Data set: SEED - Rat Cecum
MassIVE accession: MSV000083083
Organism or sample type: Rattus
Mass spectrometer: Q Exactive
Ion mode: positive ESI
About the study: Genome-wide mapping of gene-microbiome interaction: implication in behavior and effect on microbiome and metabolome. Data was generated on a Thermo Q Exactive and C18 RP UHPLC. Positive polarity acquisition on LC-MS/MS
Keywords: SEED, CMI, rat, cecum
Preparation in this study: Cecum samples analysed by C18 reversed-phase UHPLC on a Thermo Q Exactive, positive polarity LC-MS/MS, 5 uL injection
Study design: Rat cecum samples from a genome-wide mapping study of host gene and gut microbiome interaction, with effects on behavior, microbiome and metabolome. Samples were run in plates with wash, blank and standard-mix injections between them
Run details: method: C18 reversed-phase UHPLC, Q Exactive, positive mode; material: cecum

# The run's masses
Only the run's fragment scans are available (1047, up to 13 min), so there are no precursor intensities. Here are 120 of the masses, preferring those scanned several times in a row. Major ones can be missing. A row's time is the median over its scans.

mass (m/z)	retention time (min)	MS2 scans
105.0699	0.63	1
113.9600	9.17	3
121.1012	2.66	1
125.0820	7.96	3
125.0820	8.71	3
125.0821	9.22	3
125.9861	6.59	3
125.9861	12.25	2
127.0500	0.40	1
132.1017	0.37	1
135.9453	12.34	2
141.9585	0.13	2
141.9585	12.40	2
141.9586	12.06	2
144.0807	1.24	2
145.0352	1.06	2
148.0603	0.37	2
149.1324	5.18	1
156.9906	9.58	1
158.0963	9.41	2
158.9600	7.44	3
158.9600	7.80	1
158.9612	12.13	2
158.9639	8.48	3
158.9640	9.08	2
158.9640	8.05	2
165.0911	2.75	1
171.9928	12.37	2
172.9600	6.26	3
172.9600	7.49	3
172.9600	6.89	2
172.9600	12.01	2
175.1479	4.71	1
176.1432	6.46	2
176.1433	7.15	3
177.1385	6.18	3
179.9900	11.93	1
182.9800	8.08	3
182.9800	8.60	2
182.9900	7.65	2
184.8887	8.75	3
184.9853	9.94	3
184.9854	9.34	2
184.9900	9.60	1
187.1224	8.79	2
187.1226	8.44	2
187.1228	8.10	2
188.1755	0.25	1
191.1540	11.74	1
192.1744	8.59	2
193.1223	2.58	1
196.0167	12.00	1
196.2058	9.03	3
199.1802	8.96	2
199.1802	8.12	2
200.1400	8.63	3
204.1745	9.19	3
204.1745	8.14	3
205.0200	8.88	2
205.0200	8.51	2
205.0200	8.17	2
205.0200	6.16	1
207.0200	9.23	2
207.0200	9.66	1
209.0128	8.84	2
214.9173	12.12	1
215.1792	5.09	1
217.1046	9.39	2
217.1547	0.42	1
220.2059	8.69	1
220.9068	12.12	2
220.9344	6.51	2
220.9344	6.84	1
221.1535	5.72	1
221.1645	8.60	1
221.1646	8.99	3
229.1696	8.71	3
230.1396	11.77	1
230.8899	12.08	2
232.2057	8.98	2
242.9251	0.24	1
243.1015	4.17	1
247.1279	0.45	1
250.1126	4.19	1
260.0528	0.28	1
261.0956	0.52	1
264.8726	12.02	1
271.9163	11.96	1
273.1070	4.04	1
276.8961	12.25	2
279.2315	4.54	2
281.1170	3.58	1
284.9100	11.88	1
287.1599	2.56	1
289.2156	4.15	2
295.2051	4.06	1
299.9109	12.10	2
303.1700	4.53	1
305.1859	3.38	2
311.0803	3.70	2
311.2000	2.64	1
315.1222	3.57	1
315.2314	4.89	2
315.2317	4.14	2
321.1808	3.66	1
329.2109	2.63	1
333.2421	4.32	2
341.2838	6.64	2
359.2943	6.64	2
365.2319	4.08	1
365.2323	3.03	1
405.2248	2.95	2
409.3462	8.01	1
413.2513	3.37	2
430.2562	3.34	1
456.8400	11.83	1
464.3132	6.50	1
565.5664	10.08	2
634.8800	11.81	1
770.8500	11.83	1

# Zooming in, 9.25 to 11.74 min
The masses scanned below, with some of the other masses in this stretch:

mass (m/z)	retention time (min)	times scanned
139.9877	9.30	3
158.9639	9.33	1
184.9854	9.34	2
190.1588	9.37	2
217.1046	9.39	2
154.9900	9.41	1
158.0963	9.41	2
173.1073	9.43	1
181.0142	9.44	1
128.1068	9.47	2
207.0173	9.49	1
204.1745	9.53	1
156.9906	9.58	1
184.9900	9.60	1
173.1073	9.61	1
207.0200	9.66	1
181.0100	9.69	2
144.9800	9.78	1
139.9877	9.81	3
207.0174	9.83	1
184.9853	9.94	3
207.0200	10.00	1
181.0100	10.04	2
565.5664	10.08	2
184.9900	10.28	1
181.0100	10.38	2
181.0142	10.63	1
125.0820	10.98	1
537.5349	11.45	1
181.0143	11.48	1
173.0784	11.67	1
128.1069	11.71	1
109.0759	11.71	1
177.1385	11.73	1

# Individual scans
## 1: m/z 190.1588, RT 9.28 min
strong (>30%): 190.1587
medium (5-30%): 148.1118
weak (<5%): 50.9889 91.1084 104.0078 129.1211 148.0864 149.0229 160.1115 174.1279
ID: Composition C13H20N+; not identified further.
Peak formulas, by exact mass:
148.1118 C10H14N+ loss of C3H6
160.1115 C11H14N+ loss of C2H6
174.1279 C12H16N+ loss of CH4
190.1587 precursor
Candidates for C13H19N [M+H]+, with the chance of each:
3,3-dimethyl-6-propan-2-yl-1,2-dihydroindole, CC(C)c1ccc2c(c1)NCC2(C)C, p=0.04
2-methyl-8-propan-2-yl-1,2,3,4-tetrahydroquinoline, CC1CCc2cccc(C(C)C)c2N1, p=0.04
3,3-dimethyl-7-propan-2-yl-1,2-dihydroindole, CC(C)c1cccc2c1NCC2(C)C, p=0.04
none of these, p=0.88

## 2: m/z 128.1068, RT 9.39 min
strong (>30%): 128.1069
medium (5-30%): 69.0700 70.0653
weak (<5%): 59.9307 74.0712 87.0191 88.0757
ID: Composition C7H14NO+; not identified further.
Peak formulas, by exact mass:
69.0700 C5H9+ loss of C2H5NO
70.0653 C4H8N+ loss of C3H6O
88.0757 C4H10NO+ loss of C3H4
128.1069 precursor
Candidates for C7H13NO [M+H]+, with the chance of each:
1-acetylpiperidine, CC(=O)N1CCCCC1, p=0.13
none of these, p=0.87

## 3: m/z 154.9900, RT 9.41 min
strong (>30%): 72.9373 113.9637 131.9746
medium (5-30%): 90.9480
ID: Reads as inorganic or metal-containing ion.

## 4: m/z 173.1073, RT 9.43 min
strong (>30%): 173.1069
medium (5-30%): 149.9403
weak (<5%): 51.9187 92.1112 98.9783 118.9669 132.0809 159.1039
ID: Best ion formula, uncertain: C11H13N2+.

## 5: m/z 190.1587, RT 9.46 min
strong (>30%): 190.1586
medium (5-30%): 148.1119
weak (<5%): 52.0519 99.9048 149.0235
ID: C13H20N+; most likely C13H19N as [M+H]+. No structure assigned.
Peak formulas, by exact mass:
148.1119 C10H14N+ loss of C3H6
190.1586 precursor

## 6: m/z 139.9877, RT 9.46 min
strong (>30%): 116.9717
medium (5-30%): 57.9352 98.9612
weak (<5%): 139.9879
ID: Reads as inorganic or metal-containing ion.

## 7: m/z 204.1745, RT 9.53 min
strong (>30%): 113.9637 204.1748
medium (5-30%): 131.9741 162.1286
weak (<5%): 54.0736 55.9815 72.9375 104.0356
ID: Best ion formula, uncertain: C14H22N+. This scan alone may not settle the call.

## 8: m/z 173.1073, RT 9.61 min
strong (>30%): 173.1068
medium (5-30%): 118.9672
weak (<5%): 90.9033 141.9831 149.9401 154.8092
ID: Best ion formula, uncertain: C11H13N2+. This scan alone may not settle the call.

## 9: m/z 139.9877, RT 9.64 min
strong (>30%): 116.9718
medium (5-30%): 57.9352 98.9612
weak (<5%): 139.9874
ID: Reads as inorganic or metal-containing ion.

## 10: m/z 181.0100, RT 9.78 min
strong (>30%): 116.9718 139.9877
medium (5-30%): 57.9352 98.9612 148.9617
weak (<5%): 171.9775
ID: Reads as inorganic or metal-containing ion.

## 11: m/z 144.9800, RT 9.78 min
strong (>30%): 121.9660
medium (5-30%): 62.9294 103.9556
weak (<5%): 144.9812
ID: Reads as inorganic or metal-containing ion. This scan alone may not settle the call.

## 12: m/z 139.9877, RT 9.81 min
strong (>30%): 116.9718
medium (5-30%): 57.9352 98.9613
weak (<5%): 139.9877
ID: Reads as inorganic or metal-containing ion.

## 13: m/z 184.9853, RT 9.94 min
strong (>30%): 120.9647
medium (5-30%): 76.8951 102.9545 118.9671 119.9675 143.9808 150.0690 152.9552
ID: Reads as inorganic or metal-containing ion.

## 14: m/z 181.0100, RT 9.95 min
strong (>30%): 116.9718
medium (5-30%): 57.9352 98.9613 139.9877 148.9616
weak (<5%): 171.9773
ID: Reads as inorganic or metal-containing ion.

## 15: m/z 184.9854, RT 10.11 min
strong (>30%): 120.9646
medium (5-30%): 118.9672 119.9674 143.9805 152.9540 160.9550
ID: Reads as inorganic or metal-containing ion.

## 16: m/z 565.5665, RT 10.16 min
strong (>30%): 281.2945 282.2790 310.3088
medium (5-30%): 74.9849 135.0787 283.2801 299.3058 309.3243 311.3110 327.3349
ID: Composition C36H73N2O2+; not identified further.

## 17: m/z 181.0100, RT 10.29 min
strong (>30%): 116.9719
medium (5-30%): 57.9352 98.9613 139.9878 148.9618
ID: Reads as inorganic or metal-containing ion.

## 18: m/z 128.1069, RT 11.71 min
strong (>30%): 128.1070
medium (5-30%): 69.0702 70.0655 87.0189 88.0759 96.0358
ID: C7H14NO+; most likely C7H13NO as [M+H]+. No structure assigned.
Peak formulas, by exact mass:
69.0702 C5H9+ loss of C2H5NO
70.0655 C4H8N+ loss of C3H6O
88.0759 C4H10NO+ loss of C3H4
128.1070 precursor

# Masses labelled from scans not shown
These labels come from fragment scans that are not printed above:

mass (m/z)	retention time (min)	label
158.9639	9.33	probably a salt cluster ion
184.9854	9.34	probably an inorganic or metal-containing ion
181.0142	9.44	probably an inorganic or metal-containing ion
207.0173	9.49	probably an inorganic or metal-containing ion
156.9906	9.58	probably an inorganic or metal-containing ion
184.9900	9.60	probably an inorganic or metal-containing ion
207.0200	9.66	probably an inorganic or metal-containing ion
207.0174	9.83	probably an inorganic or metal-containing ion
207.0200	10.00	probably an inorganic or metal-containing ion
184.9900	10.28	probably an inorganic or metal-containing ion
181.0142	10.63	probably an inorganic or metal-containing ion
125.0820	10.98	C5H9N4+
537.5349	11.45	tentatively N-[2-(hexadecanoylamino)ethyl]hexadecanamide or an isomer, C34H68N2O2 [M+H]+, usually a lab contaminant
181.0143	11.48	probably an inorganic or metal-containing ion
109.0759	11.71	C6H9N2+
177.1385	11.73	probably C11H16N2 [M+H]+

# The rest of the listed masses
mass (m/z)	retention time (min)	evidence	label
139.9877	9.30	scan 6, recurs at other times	probably an inorganic or metal-containing ion (perhaps background, or a peak's tail)
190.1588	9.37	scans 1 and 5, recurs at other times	probably C13H19N [M+H]+ (perhaps background, or a peak's tail)
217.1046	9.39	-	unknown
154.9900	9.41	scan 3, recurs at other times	probably an inorganic or metal-containing ion (perhaps background, or a peak's tail)
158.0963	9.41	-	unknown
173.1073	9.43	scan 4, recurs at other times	tentatively C11H13N2+ (perhaps background, or a peak's tail)
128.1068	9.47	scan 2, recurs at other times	C7H14NO+ (perhaps background, or a peak's tail)
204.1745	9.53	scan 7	tentatively C14H22N+
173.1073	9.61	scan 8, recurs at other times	tentatively C11H13N2+ (perhaps background, or a peak's tail)
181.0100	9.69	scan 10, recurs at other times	probably an inorganic or metal-containing ion (perhaps background, or a peak's tail)
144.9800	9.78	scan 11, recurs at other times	probably an inorganic or metal-containing ion (perhaps background, or a peak's tail)
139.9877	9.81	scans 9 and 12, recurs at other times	probably an inorganic or metal-containing ion (perhaps background, or a peak's tail)
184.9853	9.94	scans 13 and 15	probably an inorganic or metal-containing ion
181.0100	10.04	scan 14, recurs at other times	probably an inorganic or metal-containing ion (perhaps background, or a peak's tail)
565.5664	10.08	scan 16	probably C36H73N2O2+
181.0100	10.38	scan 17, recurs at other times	probably an inorganic or metal-containing ion (perhaps background, or a peak's tail)
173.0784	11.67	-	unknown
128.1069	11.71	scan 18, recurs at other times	probably C7H13NO [M+H]+ (perhaps background, or a peak's tail)